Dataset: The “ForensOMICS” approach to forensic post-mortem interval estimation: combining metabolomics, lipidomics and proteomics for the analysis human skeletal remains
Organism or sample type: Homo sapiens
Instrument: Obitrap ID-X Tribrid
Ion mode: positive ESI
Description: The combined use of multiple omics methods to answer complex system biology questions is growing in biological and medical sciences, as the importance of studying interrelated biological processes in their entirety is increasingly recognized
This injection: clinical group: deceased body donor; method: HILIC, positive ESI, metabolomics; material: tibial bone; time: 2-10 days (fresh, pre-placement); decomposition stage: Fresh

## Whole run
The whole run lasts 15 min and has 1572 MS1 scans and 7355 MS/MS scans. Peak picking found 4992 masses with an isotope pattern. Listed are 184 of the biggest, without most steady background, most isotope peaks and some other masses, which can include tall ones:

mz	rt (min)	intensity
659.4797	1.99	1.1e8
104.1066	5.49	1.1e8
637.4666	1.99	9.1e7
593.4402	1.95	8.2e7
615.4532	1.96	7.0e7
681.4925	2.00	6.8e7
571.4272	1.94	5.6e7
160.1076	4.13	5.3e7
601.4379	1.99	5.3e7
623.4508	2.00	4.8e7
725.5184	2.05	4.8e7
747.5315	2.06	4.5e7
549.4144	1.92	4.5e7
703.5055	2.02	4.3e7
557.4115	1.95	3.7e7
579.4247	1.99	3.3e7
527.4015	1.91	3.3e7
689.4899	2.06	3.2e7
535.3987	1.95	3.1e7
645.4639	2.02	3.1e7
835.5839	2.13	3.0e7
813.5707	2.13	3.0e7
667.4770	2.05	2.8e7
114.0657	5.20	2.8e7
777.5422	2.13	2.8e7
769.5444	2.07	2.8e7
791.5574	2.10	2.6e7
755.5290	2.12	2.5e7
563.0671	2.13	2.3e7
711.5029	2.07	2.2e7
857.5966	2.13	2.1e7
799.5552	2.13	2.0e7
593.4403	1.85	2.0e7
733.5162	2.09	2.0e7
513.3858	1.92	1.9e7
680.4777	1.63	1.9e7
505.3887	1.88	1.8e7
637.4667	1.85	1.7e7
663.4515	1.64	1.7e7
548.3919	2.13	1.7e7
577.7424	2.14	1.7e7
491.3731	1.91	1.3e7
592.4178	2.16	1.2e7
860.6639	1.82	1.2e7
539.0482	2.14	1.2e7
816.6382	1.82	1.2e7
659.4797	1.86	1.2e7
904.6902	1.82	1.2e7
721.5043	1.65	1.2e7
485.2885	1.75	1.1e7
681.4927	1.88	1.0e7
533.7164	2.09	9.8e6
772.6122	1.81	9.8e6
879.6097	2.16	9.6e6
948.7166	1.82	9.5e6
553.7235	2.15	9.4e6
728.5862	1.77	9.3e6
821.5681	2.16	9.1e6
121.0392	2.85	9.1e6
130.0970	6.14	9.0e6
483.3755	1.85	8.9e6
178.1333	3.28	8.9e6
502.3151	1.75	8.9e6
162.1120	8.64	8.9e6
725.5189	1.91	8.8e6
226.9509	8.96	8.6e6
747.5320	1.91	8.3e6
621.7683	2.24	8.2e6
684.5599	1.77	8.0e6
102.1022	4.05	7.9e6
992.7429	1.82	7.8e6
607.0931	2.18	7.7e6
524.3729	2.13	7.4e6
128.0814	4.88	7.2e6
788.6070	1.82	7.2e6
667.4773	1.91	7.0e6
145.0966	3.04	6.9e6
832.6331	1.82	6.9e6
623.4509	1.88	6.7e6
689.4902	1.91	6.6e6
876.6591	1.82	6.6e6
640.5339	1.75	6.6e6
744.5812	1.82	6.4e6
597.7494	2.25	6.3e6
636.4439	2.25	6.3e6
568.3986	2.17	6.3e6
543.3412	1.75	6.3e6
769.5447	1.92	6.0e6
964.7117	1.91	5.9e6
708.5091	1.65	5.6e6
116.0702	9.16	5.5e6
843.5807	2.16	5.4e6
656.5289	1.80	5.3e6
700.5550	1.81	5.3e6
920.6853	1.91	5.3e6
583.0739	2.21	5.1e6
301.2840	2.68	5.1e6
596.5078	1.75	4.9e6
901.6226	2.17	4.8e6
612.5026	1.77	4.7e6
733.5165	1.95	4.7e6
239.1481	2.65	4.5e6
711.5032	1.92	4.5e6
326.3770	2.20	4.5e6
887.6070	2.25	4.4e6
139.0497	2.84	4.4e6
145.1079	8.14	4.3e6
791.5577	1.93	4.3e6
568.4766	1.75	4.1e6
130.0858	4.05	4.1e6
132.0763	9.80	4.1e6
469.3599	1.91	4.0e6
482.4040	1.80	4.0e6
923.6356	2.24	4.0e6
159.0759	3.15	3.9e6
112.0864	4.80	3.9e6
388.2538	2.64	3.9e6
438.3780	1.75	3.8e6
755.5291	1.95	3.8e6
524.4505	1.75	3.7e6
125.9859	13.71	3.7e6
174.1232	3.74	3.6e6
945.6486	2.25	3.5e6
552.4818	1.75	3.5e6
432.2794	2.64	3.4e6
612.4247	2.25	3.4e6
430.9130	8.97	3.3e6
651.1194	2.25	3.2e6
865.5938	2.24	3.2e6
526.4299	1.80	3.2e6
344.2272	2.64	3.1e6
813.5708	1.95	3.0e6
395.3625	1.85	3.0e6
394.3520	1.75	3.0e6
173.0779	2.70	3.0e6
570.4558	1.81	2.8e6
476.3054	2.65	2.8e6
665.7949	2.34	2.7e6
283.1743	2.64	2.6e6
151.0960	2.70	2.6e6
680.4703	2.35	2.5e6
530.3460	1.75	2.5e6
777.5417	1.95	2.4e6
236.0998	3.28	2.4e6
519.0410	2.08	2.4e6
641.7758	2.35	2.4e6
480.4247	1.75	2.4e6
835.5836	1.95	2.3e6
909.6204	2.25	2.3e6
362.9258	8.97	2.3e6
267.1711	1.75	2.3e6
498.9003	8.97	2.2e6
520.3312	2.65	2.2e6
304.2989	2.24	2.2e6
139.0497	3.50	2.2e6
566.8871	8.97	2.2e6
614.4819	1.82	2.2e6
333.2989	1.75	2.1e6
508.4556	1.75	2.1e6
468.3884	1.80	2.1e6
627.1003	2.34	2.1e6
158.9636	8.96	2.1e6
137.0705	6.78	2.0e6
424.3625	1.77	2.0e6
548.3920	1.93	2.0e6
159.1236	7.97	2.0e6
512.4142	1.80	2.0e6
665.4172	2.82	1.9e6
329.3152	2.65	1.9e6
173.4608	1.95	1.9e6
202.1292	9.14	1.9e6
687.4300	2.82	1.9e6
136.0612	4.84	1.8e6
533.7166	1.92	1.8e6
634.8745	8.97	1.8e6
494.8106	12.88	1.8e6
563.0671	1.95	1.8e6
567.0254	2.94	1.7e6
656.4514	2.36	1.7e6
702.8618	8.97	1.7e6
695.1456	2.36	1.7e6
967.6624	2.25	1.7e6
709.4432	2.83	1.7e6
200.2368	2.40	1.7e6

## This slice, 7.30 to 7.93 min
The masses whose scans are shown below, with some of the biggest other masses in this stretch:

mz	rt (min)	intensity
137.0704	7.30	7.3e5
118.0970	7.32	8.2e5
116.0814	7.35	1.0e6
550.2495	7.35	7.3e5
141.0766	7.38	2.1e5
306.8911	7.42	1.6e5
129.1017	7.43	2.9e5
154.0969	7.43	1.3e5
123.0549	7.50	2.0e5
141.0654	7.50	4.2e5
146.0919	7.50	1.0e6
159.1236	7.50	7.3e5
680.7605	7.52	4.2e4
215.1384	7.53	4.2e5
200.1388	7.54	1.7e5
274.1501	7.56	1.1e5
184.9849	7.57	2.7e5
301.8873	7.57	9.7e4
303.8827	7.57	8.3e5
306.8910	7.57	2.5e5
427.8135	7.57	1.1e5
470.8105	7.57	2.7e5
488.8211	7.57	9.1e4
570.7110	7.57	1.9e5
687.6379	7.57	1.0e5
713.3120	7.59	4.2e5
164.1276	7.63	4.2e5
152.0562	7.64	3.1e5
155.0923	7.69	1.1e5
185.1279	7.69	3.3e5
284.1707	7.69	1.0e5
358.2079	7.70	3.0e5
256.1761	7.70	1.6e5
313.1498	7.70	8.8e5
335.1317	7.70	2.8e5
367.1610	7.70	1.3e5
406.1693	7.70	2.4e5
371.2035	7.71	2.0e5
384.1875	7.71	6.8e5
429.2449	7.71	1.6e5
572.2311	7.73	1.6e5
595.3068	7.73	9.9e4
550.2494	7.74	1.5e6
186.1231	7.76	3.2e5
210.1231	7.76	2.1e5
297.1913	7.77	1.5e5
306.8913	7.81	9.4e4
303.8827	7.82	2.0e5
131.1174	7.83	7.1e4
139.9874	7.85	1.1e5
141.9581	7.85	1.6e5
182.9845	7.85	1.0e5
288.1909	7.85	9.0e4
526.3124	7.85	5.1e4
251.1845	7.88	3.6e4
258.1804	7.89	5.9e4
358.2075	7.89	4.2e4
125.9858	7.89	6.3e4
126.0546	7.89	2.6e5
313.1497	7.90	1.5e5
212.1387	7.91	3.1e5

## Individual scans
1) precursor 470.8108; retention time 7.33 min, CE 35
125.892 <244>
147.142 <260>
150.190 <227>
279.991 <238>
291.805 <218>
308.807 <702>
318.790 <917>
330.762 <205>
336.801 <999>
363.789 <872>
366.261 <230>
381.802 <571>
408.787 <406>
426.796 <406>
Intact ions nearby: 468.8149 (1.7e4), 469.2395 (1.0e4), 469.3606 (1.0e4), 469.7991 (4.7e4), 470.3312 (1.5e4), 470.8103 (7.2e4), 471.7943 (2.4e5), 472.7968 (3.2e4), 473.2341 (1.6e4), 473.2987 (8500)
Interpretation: Likely inorganic or metal-containing ion.

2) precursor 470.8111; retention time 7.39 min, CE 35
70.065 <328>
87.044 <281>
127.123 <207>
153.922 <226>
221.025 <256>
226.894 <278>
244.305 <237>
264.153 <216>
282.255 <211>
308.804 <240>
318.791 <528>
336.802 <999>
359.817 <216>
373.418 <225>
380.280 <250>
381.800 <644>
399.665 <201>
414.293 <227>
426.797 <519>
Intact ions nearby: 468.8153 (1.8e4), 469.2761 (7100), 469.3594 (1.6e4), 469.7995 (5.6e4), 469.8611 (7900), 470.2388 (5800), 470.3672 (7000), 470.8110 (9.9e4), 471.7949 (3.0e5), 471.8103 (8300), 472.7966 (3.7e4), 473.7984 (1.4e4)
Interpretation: Likely inorganic or metal-containing ion. A better scan would help confirm this.

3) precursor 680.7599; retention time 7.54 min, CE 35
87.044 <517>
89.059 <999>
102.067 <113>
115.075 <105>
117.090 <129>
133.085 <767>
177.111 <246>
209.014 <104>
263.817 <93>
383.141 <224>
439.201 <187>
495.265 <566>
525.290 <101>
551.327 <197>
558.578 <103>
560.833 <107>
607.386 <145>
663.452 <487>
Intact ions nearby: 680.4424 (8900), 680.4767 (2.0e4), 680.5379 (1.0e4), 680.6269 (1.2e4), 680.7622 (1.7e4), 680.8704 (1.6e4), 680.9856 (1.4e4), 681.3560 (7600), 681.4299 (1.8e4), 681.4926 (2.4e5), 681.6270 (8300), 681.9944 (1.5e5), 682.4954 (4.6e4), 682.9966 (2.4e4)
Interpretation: Not annotated. The spectrum may be mixed.

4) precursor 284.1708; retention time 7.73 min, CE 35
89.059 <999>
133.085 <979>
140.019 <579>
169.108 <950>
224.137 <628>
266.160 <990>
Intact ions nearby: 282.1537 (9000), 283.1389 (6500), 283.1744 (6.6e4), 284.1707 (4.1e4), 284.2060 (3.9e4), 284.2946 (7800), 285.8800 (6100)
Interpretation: Ion formula probably C12H22N5O3+. The spectrum may be mixed.
Peaks:
- 266.160 C12H20N5O2+ (loss of H2O)
- 169.108 C7H13N4O+ (loss of C5H9NO2)

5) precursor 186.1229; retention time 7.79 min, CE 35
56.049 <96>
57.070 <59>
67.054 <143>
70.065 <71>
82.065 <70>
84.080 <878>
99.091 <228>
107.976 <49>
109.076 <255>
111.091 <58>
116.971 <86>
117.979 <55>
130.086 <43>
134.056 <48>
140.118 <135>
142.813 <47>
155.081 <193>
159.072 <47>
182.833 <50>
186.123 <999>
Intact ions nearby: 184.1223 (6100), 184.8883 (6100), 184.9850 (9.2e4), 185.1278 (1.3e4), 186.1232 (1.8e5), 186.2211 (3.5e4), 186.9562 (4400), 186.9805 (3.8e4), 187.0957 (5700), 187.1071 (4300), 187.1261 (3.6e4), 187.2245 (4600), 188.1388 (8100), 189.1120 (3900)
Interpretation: The ion is C8H16N3O2+. Class: Carboxylic acids and derivatives.
Peaks:
- 186.123 C8H16N3O2+ (precursor)
- 155.081 C7H11N2O2+ (loss of CH5N)
- 140.118 C7H14N3+ (loss of CH2O2)
- 130.086 C6H12NO2+ (loss of C2H4N2)
- 111.091 C6H11N2+ (loss of C2H5NO2)
- 109.076 C6H9N2+ (loss of C2H7NO2)
- 99.091 C5H11N2+ (loss of C3H5NO2)
- 84.080 C5H10N+ (loss of C3H6N2O2)
- 82.065 C5H8N+ (loss of C3H8N2O2)
- 70.065 C4H8N+ (loss of C4H8N2O2)
- 67.054 C5H7+ (loss of C3H9N3O2)
- 57.070 C4H9+ (loss of C4H7N3O2)
- 56.049 C3H6N+ (loss of C5H10N2O2)

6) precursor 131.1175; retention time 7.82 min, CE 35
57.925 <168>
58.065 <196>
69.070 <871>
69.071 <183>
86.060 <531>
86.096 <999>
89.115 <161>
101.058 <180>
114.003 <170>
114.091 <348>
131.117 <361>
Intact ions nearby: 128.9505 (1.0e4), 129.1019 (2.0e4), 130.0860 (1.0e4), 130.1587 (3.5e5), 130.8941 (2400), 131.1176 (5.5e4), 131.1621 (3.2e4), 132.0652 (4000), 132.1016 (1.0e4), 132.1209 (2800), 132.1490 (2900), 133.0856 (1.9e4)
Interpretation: C6H15N2O+; most likely C6H14N2O as [M+H]+. No structure assigned. Class: Carboxylic acids and derivatives.
Possible structures for C6H14N2O [M+H]+ (probability):
- N-(5-aminopentyl)formamide, NCCCCCNC=O 34%
- something else 66%
Peaks:
- 131.117 C6H15N2O+ (precursor)
- 114.091 C6H12NO+ (loss of NH3)
- 86.096 C5H12N+ (loss of CH3NO)
- 86.060 C4H8NO+ (loss of C2H7N)
- 69.070 C5H9+ (loss of CH6N2O)
- 58.065 C3H8N+ (loss of C3H7NO)

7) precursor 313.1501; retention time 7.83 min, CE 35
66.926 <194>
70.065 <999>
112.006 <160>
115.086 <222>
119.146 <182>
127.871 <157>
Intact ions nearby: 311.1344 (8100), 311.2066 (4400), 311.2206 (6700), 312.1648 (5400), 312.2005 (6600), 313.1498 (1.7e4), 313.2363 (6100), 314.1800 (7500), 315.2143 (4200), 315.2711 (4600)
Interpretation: C13H21N4O5+; most likely C13H20N4O5 as [M+H]+. No structure assigned. A better scan would help confirm this.
Peaks:
- 115.086 C5H11N2O+ (loss of C8H10N2O4)
- 70.065 C4H8N+

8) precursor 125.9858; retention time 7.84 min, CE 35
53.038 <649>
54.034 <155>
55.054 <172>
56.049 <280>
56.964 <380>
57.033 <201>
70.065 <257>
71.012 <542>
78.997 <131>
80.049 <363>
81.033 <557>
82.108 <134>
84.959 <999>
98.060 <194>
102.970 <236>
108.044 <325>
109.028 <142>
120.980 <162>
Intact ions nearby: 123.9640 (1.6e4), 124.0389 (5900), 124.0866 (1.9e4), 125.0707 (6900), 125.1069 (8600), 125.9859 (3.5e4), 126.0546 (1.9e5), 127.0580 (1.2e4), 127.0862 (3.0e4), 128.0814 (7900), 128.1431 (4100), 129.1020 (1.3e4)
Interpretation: Not annotated. The spectrum may be mixed.

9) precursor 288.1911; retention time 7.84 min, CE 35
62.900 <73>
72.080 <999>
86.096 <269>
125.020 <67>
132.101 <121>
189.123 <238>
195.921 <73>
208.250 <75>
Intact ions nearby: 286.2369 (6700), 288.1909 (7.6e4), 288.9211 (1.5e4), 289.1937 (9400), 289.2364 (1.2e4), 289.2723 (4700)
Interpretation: C13H26N3O4+; most likely C13H25N3O4 as [M+H]+. No structure assigned.
Possible structures for C13H25N3O4 [M+H]+ (probability):
- Val-Gly-Ile, CCC(C)C(NC(=O)CNC(=O)C(N)C(C)C)C(=O)O 36%
- Val-Gly-Leu, CC(C)CC(NC(=O)CNC(=O)C(N)C(C)C)C(=O)O 9%
- something else 55%
Peaks:
- 189.123 C8H17N2O3+ (loss of C5H9NO)
- 132.101 C6H14NO2+ (loss of C7H12N2O2)
- 86.096 C5H12N+
- 72.080 C4H10N+

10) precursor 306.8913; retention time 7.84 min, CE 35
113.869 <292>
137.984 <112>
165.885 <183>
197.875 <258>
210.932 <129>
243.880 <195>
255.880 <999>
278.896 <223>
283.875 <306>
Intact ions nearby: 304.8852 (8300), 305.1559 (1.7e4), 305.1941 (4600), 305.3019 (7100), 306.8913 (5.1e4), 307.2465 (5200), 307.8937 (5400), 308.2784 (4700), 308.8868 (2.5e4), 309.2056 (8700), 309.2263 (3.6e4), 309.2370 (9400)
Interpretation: Likely inorganic or metal-containing ion.

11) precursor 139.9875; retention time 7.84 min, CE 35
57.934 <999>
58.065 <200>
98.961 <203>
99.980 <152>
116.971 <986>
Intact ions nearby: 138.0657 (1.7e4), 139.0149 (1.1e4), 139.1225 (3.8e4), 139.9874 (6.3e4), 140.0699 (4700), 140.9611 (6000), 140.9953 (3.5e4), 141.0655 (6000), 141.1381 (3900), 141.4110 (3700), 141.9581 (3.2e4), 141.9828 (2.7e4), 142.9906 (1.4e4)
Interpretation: Likely inorganic or metal-containing ion.

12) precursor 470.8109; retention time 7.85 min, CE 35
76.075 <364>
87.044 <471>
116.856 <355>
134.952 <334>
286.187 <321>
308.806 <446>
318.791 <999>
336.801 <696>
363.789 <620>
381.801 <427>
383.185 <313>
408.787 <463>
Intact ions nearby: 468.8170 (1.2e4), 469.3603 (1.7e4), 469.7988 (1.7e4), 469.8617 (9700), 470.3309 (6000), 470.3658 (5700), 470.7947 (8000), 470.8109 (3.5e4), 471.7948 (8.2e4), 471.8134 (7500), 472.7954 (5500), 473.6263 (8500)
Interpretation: Likely inorganic or metal-containing ion.

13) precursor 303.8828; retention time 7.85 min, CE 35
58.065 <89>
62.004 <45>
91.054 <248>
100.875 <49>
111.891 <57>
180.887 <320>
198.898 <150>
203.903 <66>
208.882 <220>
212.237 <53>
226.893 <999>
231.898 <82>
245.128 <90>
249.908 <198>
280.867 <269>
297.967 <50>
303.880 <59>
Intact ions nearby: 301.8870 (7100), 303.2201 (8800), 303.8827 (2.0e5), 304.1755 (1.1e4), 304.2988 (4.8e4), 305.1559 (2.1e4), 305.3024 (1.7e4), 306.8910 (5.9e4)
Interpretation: Likely inorganic or metal-containing ion.

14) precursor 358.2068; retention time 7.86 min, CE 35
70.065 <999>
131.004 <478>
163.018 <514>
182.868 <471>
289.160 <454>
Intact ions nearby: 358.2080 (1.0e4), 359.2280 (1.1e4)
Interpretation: Ion formula probably C15H28N5O5+. A better scan would help confirm this.
Peaks:
- 70.065 C4H8N+

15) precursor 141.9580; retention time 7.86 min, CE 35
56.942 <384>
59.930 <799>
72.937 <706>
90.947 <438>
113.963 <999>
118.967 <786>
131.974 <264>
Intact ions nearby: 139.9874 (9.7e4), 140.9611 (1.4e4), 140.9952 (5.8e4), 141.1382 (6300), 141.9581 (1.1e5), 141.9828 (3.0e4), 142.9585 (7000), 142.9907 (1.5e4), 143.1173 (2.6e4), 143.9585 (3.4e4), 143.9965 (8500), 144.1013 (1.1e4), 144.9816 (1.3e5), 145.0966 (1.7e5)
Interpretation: Likely inorganic or metal-containing ion.

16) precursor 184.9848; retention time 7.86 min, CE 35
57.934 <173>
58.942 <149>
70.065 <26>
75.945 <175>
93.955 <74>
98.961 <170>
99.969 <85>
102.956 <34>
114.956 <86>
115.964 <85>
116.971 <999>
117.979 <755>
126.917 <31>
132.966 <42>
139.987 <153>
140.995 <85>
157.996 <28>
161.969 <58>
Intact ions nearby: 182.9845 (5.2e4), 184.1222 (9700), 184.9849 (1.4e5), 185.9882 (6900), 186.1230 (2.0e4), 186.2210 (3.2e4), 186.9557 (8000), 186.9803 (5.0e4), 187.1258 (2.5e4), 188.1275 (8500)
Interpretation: Likely inorganic or metal-containing ion.

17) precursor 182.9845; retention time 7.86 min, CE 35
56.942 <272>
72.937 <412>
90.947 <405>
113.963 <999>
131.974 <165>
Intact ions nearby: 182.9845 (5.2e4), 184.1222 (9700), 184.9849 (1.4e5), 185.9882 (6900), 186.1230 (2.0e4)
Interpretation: Likely inorganic or metal-containing ion.

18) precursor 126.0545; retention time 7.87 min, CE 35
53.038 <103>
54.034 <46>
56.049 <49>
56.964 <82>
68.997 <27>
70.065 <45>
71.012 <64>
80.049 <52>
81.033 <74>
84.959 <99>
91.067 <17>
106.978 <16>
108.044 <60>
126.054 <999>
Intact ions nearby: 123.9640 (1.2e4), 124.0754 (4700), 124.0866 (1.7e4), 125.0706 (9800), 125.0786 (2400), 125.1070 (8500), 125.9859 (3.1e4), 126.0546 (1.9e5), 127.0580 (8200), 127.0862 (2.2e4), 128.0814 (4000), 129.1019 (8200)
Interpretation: C6H8NO2+; most likely C6H7NO2 as [M+H]+. No structure assigned.
Possible structures for C6H7NO2 [M+H]+ (probability):
- 2-methyl-4H-1,4-oxazepin-5-one, CC1=CNC(=O)C=CO1 5%
- 5-hydroxy-2-methyl-3H-pyridin-4-one, CC1=NC=C(O)C(=O)C1 4%
- 5-hydroxy-6-methyl-3H-pyridin-4-one, CC1=C(O)C(=O)CC=N1 3%
- something else 88%
Peaks:
- 126.054 C6H8NO2+ (precursor)
- 108.044 C6H6NO+ (loss of H2O)
- 81.033 C5H5O+ (loss of CH3NO)
- 80.049 C5H6N+ (loss of CH2O2)
- 71.012 C3H3O2+ (loss of C3H5N)
- 70.065 C4H8N+ (loss of C2O2)
- 68.997 C3HO2+ (loss of C3H7N)
- 56.049 C3H6N+ (loss of C3H2O2)
- 54.034 C3H4N+ (loss of C3H4O2)
- 53.038 C4H5+ (loss of C2H3NO2)

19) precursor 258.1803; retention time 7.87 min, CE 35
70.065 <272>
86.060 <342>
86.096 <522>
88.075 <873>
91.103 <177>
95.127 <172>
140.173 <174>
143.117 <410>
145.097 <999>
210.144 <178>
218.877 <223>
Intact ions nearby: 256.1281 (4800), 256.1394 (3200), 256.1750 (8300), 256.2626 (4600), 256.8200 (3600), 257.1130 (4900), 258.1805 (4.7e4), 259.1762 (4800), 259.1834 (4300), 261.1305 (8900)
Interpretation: C12H24N3O3+; most likely C12H23N3O3 as [M+H]+. No structure assigned.
Possible structures for C12H23N3O3 [M+H]+ (probability):
- CC(C)CC(N)C(=O)NCC(=O)N1CCOCC1 (in silico) 14%
- 2-amino-3-methyl-N-(2-morpholin-4-yl-2-oxoethyl)pentanamide, CCC(C)C(N)C(=O)NCC(=O)N1CCOCC1 4%
- something else 82%
Peaks:
- 145.097 C6H13N2O2+ (loss of C6H11NO)
- 143.117 C7H15N2O+ (loss of C5H9NO2)
- 88.075 C4H10NO+ (loss of C8H14N2O2)
- 86.096 C5H12N+ (loss of C7H12N2O3)
- 86.060 C4H8NO+ (loss of C8H16N2O2)
- 70.065 C4H8N+ (loss of C8H16N2O3)

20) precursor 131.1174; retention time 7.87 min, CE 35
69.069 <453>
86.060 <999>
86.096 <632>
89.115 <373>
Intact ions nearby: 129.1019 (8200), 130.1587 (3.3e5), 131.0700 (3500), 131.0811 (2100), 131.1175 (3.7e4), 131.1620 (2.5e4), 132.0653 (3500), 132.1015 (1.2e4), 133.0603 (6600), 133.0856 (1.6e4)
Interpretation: C6H15N2O+; most likely C6H14N2O as [M+H]+. No structure assigned. Class: Carboxylic acids and derivatives.
Peaks:
- 86.096 C5H12N+ (loss of CH3NO)
- 86.060 C4H8NO+ (loss of C2H7N)
- 69.069 C5H9+ (loss of CH6N2O)

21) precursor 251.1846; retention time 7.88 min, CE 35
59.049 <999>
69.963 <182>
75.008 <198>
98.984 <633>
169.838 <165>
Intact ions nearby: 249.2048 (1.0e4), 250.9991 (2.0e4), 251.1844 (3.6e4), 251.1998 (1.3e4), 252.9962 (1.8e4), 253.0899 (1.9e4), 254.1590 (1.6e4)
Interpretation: Ion formula probably C12H27O5+.

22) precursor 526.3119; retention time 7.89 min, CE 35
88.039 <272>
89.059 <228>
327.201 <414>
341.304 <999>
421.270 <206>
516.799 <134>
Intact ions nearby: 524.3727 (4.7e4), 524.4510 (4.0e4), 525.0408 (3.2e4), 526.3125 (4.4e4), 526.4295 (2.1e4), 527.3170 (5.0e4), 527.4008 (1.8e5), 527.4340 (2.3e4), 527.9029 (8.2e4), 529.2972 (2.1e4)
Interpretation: Unassigned.

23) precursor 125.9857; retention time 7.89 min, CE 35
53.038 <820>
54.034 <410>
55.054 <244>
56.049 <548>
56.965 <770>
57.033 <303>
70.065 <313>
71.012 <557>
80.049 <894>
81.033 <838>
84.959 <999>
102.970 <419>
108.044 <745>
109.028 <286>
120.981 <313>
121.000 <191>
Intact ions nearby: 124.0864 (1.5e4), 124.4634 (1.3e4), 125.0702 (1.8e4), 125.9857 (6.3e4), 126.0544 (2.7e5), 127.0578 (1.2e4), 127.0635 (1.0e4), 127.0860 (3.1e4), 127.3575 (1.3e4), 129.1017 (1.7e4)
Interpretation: Unknown. The spectrum may be mixed.

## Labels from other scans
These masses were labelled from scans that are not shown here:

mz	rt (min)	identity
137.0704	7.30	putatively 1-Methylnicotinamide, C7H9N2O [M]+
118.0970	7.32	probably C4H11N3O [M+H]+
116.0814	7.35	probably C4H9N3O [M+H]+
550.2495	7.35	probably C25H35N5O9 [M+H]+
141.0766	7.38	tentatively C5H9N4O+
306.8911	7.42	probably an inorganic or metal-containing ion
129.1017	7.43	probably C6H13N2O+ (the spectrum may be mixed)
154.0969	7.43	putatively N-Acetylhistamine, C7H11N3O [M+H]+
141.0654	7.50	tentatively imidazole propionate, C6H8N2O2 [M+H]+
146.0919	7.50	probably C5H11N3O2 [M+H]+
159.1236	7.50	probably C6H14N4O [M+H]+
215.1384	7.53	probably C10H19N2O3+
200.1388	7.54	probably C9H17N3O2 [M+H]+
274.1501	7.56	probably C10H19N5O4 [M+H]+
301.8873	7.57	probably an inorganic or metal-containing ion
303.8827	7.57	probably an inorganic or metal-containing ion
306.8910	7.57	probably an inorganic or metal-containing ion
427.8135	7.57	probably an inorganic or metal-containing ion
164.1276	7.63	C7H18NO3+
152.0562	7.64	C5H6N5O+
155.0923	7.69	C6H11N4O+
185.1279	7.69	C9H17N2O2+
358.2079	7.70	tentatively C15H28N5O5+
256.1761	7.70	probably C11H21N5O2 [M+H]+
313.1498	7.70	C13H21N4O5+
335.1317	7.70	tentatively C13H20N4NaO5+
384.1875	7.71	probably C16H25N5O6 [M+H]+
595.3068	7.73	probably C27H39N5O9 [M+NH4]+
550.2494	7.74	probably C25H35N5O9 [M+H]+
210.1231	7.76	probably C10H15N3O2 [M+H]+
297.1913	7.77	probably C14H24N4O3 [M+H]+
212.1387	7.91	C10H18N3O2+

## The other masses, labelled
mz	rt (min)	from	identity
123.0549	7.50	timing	probably [M+H-H2O]+ of the molecule that gives 141.0654 (tentatively imidazole propionate)
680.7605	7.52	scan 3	unknown
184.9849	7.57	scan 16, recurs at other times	probably an inorganic or metal-containing ion (perhaps background, or a peak's tail)
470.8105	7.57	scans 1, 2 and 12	probably an inorganic or metal-containing ion
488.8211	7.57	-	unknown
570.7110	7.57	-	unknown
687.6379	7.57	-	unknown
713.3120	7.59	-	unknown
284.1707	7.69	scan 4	tentatively C12H22N5O3+ (the spectrum may be mixed)
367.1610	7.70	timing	probably [M+H-NH3]+ of the molecule that gives 384.1875 (C16H25N5O6)
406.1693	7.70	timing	probably [M+Na]+ of the molecule that gives 384.1875 (C16H25N5O6)
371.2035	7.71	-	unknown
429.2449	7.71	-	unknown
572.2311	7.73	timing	probably [M+Na]+ of the molecule that gives 550.2494 (C25H35N5O9)
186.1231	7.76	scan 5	C8H16N3O2+
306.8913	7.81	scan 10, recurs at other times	probably an inorganic or metal-containing ion (perhaps background, or a peak's tail)
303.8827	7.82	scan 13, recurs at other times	probably an inorganic or metal-containing ion (perhaps background, or a peak's tail)
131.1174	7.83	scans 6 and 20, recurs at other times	probably C6H14N2O [M+H]+ (perhaps background, or a peak's tail)
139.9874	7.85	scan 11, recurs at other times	probably an inorganic or metal-containing ion (perhaps background, or a peak's tail)
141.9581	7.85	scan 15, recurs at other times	probably an inorganic or metal-containing ion (perhaps background, or a peak's tail)
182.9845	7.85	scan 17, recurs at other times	probably an inorganic or metal-containing ion (perhaps background, or a peak's tail)
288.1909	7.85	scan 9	probably C13H25N3O4 [M+H]+
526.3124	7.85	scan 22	unknown
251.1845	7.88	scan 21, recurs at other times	tentatively C12H27O5+ (perhaps background, or a peak's tail)
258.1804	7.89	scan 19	probably C12H23N3O3 [M+H]+
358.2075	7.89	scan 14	tentatively C15H28N5O5+
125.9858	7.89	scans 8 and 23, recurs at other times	unknown (perhaps background, or a peak's tail)
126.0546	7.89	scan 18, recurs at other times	probably C6H7NO2 [M+H]+ (perhaps background, or a peak's tail)
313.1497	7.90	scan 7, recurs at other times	probably C13H20N4O5 [M+H]+ (perhaps background, or a peak's tail)

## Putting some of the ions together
- At 7.50 min, 2 masses probably come from one molecule, tentatively imidazole propionate (C6H8N2O2): 141.0654 [M+H]+ and 123.0549 [M+H-H2O]+.
- At 7.71 min, 3 masses probably come from one molecule, C16H25N5O6: 384.1875 [M+H]+, 406.1693 [M+Na]+ and 367.1610 [M+H-NH3]+.
- At 7.74 min, 2 masses probably come from one molecule, C25H35N5O9: 550.2494 [M+H]+ and 572.2311 [M+Na]+.